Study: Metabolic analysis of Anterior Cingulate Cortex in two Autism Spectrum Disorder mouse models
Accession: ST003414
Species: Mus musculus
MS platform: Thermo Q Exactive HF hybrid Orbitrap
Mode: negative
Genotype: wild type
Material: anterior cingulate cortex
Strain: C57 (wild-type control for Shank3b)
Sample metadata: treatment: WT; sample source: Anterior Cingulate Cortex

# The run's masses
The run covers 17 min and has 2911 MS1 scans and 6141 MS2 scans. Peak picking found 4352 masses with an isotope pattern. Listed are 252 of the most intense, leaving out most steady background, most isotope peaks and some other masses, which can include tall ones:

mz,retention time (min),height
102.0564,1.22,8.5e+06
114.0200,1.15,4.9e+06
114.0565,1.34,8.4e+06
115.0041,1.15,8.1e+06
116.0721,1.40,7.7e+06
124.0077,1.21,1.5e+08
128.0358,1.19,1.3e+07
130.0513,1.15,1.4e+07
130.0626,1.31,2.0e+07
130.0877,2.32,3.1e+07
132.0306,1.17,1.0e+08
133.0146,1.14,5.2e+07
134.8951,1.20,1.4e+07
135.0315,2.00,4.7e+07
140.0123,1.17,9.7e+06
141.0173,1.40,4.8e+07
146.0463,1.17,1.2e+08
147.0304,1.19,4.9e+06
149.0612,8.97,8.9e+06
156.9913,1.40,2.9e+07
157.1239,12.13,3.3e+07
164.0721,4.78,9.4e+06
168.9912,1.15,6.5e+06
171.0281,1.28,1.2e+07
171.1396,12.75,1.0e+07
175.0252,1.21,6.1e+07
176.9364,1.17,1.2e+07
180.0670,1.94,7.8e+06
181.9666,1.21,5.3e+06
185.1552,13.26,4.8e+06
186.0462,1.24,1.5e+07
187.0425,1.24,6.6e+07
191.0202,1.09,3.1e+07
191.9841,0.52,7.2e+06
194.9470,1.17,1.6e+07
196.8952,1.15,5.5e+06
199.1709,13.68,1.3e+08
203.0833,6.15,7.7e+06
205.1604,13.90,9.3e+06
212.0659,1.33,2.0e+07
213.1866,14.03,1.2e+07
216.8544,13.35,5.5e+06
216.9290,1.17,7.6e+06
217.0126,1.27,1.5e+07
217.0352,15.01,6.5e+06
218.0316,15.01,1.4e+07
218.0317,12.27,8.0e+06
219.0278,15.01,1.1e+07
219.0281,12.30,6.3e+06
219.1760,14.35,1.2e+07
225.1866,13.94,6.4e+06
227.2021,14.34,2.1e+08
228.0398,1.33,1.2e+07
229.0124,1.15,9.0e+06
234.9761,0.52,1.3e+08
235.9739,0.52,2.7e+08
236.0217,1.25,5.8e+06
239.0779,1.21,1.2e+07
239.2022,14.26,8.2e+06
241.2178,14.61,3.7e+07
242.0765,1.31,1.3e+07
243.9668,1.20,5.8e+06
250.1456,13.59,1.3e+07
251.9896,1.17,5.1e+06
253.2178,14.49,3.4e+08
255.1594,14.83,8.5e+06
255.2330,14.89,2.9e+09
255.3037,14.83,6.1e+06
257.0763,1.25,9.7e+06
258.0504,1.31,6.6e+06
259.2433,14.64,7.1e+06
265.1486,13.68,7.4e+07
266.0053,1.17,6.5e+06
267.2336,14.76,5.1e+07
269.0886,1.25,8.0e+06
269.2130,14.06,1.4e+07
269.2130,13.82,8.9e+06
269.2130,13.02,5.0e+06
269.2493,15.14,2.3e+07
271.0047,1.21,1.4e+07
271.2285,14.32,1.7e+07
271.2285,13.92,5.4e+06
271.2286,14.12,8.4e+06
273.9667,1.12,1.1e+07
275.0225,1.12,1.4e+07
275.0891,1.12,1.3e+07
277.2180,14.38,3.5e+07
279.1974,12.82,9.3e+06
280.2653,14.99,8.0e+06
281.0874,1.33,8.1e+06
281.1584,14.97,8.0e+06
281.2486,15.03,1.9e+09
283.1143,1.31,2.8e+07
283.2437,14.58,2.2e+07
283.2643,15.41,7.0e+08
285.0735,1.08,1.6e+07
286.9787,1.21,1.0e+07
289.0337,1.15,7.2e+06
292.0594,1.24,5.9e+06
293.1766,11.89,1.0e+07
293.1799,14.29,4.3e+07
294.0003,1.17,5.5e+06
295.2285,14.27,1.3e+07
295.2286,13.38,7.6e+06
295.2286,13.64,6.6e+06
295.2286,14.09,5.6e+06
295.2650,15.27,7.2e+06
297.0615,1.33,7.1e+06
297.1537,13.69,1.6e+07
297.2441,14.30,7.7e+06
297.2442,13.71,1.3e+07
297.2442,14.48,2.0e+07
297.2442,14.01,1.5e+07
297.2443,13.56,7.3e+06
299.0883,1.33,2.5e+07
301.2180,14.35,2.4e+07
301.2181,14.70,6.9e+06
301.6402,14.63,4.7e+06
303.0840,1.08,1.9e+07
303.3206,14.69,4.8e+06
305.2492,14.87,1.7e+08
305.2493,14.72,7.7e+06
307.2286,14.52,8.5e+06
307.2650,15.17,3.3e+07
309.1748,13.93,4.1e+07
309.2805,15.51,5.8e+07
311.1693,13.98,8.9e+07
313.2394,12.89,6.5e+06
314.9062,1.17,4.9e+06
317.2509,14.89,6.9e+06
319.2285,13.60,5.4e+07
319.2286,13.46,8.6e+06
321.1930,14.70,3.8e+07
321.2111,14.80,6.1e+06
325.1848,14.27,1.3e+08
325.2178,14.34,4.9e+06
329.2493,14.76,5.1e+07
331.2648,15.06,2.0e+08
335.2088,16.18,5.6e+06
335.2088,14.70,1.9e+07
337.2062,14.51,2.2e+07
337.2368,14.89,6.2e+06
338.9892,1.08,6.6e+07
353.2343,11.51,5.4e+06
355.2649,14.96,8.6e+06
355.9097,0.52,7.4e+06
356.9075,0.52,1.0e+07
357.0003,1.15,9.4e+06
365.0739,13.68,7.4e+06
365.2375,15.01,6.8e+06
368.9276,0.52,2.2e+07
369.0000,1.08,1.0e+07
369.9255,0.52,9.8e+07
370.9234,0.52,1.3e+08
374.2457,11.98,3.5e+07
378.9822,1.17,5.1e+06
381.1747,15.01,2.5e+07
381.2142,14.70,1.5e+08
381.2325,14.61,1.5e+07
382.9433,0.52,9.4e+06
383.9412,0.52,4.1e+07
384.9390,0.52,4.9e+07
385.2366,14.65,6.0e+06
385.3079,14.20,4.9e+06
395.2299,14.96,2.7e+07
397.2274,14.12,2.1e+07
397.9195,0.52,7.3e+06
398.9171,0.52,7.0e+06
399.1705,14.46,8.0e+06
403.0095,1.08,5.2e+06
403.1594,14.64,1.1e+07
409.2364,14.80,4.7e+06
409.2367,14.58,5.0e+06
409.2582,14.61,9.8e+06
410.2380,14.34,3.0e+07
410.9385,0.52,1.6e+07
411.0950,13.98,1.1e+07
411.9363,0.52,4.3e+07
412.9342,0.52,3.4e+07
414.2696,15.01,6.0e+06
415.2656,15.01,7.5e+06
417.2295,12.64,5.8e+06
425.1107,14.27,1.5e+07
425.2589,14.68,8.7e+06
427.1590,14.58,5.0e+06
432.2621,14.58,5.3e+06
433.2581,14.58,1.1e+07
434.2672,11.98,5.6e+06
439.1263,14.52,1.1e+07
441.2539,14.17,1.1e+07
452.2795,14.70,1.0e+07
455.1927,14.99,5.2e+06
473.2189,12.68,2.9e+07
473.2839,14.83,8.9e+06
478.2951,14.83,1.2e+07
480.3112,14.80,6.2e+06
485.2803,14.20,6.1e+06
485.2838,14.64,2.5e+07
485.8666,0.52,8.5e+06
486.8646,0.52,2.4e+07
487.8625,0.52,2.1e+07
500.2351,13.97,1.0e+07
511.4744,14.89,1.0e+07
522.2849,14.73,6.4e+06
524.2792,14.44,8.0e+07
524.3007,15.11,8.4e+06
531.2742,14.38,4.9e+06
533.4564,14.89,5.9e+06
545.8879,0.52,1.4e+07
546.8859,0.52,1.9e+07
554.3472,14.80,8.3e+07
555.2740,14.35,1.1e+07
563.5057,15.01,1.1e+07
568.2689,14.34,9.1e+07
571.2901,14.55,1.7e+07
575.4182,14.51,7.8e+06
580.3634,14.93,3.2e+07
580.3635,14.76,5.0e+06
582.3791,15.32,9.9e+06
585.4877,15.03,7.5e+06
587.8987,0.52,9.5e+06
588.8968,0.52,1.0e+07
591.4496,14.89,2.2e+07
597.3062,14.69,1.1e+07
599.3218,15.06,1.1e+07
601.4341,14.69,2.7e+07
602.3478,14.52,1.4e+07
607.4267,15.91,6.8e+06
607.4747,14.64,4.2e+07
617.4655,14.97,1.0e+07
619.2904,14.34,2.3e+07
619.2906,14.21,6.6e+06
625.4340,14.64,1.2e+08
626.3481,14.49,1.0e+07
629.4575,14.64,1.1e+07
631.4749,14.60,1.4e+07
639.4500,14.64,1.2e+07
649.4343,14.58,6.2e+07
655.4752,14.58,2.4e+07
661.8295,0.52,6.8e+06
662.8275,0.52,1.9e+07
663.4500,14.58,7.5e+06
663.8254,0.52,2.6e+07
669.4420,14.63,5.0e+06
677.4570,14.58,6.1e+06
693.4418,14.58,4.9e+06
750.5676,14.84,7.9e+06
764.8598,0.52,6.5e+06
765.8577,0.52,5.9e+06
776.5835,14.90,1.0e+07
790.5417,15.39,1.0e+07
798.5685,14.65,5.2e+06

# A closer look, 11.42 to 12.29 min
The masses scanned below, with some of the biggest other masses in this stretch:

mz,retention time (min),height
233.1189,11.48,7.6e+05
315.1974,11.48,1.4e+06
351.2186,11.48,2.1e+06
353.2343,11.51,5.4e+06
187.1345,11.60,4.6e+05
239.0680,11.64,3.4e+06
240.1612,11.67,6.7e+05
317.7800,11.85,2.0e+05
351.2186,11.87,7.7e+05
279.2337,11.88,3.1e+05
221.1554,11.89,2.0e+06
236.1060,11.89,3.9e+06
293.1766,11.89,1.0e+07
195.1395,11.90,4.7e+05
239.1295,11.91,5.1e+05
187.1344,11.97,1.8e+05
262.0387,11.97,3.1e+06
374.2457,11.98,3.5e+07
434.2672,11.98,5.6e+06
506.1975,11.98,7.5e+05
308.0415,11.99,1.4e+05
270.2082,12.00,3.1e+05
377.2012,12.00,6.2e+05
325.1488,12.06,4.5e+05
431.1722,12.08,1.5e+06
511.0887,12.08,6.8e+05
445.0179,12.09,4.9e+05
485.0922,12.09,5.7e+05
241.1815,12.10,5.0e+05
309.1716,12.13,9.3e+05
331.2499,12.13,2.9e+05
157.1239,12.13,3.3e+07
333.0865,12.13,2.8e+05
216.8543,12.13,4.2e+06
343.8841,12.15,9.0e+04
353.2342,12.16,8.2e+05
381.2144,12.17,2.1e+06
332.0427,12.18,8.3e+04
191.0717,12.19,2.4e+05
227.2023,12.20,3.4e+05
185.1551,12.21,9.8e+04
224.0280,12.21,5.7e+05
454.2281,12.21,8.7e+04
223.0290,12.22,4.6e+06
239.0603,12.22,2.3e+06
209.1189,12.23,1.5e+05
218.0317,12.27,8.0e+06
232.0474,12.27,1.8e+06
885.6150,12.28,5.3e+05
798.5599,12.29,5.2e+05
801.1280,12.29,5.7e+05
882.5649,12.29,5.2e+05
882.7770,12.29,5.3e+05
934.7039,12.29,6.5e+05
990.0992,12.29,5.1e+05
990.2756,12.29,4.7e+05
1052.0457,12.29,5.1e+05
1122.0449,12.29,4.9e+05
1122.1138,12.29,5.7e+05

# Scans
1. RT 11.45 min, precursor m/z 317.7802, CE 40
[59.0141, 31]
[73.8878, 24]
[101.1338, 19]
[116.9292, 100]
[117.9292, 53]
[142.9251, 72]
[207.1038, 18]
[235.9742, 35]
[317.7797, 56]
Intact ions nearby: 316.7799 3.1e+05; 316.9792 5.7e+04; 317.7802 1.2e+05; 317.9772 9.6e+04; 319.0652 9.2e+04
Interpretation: Reads as inorganic or metal-containing ion. Confidence 0.80. The spectrum may be mixed.

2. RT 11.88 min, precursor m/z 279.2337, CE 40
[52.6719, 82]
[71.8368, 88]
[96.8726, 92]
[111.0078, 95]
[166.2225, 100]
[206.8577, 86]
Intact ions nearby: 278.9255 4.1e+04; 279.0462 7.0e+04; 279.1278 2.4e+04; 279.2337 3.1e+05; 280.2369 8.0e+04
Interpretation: Ion formula probably C18H31O2-. Some main peaks are unassigned, so the spectrum may be mixed.

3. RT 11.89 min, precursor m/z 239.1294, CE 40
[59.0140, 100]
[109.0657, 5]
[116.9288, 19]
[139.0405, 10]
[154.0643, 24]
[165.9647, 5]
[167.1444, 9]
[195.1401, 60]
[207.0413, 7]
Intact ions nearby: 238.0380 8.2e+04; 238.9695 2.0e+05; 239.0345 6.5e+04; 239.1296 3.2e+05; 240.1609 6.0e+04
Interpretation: Ion formula C13H19O4-; adduct and structure open. Confidence 0.99.
Fragment ions:
59.0140 C2H3O2- loss of C11H16O2
109.0657 C7H9O- loss of C6H10O3
139.0405 C7H7O3- loss of C6H12O
154.0643 C8H10O3-•
167.1444 C11H19O- loss of C2O3
195.1401 C12H19O2- loss of CO2

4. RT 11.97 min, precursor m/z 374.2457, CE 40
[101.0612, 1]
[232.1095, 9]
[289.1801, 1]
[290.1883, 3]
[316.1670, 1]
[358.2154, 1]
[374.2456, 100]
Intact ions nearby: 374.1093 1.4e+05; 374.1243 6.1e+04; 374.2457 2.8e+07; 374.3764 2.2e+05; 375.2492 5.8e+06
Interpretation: Ion formula C21H32N3O3-; adduct and structure open. Confidence 0.90. Likely class: Benzene and substituted derivatives.
Fragment ions:
101.0612 C5H9O2-
232.1095 C12H14N3O2- loss of C9H18O
289.1801 C16H23N3O2-•
290.1883 C16H24N3O2- loss of C5H8O
316.1670 C17H22N3O3- loss of C4H10
358.2154 C20H28N3O3- loss of CH4
374.2456 C21H32N3O3- precursor

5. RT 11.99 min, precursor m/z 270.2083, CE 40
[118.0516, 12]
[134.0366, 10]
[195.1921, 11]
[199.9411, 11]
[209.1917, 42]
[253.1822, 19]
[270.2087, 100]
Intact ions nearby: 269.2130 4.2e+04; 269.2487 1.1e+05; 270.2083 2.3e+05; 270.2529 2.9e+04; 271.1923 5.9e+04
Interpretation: Ion formula C15H28NO3-; adduct and structure open. Confidence 0.92.
Fragment ions:
118.0516 C4H8NO3- loss of C11H20
209.1917 C14H25O- loss of CH3NO2
253.1822 C15H25O3- loss of NH3
270.2087 C15H28NO3- precursor

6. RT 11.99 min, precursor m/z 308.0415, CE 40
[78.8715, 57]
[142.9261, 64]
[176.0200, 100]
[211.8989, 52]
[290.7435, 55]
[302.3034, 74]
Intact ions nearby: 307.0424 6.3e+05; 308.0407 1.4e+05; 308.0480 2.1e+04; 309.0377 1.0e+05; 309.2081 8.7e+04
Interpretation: Reads as inorganic or metal-containing ion. Confidence 0.65.

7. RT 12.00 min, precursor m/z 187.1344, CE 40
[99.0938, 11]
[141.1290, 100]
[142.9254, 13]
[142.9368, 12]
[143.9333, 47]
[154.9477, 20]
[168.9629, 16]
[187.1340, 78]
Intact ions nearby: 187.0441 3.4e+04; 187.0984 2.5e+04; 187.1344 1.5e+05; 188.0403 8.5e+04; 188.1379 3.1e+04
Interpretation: Ion formula C10H19O3-; adduct and structure open.

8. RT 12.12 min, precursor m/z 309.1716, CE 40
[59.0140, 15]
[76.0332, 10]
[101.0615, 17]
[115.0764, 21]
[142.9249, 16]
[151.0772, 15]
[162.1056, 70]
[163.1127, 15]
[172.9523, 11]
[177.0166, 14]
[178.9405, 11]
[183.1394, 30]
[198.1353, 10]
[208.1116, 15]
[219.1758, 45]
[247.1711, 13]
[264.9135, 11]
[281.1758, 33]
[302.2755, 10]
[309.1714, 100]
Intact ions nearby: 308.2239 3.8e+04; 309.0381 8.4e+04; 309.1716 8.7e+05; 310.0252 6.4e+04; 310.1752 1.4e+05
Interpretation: Ion formula C17H25O5-; adduct and structure open. Confidence 0.92.
Fragment ions:
59.0140 C2H3O2-
101.0615 C5H9O2-
115.0764 C6H11O2- loss of C11H14O3
151.0772 C9H11O2- loss of C8H14O3
162.1056 C11H14O-•
163.1127 C11H15O- loss of C6H10O4
183.1394 C11H19O2- loss of C6H6O3
208.1116 C12H16O3-•
219.1758 C15H23O- loss of C2H2O4
247.1711 C16H23O2- loss of CH2O3
281.1758 C16H25O4- loss of CO
309.1714 C17H25O5- precursor

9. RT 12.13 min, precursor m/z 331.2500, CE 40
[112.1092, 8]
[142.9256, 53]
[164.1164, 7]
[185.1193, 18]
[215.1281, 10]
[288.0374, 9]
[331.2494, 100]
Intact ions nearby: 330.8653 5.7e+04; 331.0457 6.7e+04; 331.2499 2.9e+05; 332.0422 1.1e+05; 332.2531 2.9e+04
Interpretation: Ion formula probably C18H35O5-. This ion alone may not settle the call.

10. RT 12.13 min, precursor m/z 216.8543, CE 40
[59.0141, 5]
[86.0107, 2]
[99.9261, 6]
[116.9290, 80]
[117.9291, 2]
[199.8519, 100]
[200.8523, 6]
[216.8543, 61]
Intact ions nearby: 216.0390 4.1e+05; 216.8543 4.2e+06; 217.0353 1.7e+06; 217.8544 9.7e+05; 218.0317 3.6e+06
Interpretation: Reads as inorganic or metal-containing ion. Confidence 0.80.

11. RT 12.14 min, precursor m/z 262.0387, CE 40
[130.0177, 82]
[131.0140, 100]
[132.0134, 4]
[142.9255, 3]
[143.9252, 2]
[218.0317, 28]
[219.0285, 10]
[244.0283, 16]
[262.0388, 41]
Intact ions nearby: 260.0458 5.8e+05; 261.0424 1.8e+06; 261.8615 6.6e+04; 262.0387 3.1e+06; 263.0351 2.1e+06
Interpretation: Reads as metal adduct ion. Confidence 0.60.

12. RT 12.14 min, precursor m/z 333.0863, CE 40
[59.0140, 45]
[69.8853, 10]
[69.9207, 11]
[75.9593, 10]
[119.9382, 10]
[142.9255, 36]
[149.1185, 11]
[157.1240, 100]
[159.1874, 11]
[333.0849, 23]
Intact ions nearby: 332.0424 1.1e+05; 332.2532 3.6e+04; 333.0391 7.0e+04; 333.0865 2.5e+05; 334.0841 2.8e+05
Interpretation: Formula: undetermined. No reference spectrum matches.

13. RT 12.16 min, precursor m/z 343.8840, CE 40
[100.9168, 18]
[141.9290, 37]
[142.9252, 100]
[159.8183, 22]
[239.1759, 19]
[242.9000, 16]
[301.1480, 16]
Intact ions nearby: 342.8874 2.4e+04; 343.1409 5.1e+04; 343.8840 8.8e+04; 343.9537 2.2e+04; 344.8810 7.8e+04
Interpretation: Reads as inorganic or metal-containing ion. Confidence 0.65. The spectrum may be mixed.

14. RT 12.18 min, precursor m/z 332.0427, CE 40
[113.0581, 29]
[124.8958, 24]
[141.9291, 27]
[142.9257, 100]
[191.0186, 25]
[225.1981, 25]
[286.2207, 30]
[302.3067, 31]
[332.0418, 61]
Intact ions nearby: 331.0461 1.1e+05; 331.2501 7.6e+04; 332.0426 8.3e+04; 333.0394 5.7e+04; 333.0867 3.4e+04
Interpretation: Reads as inorganic or metal-containing ion. A better scan would help confirm this. Confidence 0.78.

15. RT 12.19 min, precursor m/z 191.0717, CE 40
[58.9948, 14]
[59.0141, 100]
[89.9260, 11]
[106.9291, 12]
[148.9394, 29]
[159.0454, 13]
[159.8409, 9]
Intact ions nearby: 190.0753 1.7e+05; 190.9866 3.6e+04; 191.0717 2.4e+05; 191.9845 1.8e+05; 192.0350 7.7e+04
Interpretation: Precursor loses CH4O to 159.0454. Ranked ion formulas (unconfirmed): C11H11O3-, score 0.78. The first would be C11H12O3 as [M-H]-. Under C11H11O3-: assigned ions: 159.0454 C10H7O2-, 59.0141 C2H3O2-. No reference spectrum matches.

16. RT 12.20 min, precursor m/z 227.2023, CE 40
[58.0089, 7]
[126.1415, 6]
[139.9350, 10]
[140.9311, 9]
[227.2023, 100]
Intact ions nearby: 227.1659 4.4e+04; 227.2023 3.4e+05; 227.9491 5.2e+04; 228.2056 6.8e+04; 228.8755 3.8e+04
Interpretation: Ion formula probably C14H27O2-.

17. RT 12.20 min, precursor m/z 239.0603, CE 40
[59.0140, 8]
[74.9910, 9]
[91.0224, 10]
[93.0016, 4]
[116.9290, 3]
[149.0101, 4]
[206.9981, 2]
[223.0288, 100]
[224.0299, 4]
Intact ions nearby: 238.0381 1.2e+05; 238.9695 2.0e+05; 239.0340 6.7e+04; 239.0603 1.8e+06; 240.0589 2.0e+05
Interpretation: Ion C8H15O6S-; neutral C8H16O6S, RDBE 1; structure open.
Fragment ions:
59.0140 C2H3O2- loss of C6H12O4S
74.9910 C2H3OS- loss of C6H12O5
91.0224 C3H7OS- loss of C5H8O5
149.0101 C4H5O6- loss of C4H10S
223.0288 C7H11O6S- loss of CH4

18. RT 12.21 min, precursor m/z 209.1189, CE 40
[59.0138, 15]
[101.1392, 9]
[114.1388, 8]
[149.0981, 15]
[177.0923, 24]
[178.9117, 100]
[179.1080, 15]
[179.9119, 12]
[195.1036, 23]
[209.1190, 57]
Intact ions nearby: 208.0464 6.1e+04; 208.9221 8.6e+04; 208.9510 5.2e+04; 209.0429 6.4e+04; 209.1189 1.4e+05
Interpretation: Ion formula probably C12H17O3-. The spectrum may be mixed.

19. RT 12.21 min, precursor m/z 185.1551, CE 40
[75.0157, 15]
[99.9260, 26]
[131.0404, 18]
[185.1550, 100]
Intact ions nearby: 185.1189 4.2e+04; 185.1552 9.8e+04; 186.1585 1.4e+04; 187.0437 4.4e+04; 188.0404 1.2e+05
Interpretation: Ion C11H21O2-, likely [M-H]- of C11H22O2; structure open.

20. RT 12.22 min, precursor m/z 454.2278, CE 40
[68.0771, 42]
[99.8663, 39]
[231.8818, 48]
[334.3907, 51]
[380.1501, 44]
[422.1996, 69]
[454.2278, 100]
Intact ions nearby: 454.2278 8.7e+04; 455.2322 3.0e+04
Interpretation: Ion formula probably C23H36NO6S-. A better scan would help confirm this.

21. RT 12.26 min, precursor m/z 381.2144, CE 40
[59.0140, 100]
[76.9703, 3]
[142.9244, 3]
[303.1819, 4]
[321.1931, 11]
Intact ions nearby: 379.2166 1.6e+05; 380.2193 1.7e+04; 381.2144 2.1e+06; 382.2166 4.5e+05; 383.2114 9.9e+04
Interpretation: Ion formula probably C17H33O9-. A better scan would help confirm this. Confidence 0.76.
Fragment ions:
59.0140 C2H3O2-
321.1931 C15H29O7- loss of C2H4O2

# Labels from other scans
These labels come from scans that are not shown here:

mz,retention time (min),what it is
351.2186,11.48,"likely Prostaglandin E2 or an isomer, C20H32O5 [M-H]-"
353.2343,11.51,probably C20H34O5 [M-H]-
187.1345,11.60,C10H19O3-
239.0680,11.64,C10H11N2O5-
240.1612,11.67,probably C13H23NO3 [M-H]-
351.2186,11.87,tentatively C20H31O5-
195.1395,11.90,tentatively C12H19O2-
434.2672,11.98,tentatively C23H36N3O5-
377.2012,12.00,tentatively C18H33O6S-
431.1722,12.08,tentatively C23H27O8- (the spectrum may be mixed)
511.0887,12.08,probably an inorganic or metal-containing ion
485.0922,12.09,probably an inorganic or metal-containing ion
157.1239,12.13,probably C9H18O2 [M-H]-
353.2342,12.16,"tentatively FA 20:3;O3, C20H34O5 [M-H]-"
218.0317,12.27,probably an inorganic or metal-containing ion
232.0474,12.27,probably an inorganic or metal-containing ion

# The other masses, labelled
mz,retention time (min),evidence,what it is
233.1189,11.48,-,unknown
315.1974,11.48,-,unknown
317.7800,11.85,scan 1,probably an inorganic or metal-containing ion
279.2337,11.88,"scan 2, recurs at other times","tentatively C18H31O2- (the spectrum may be mixed) (perhaps background, or a peak's tail)"
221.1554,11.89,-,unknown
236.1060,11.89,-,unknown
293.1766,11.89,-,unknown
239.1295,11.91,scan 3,C13H19O4-
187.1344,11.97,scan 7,probably C10H19O3-
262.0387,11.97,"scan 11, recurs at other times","probably a metal adduct ion (perhaps background, or a peak's tail)"
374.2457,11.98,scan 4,C21H32N3O3-
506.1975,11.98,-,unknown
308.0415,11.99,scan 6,probably an inorganic or metal-containing ion
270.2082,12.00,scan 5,C15H28NO3-
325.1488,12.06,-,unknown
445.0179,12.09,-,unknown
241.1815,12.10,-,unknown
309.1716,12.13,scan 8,C17H25O5-
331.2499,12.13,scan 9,tentatively C18H35O5-
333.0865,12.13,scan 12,unknown
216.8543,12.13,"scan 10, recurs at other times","probably an inorganic or metal-containing ion (perhaps background, or a peak's tail)"
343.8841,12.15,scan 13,probably an inorganic or metal-containing ion
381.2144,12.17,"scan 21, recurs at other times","tentatively C17H33O9- (perhaps background, or a peak's tail)"
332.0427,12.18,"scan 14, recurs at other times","probably an inorganic or metal-containing ion (perhaps background, or a peak's tail)"
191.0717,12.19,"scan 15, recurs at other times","unknown (perhaps background, or a peak's tail)"
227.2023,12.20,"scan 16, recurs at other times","tentatively C14H27O2- (perhaps background, or a peak's tail)"
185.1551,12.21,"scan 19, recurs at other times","probably C11H22O2 [M-H]- (perhaps background, or a peak's tail)"
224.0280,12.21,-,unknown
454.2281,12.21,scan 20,tentatively C23H36NO6S-
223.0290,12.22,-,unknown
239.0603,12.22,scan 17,C8H15O6S-
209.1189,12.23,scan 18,tentatively C12H17O3- (the spectrum may be mixed)
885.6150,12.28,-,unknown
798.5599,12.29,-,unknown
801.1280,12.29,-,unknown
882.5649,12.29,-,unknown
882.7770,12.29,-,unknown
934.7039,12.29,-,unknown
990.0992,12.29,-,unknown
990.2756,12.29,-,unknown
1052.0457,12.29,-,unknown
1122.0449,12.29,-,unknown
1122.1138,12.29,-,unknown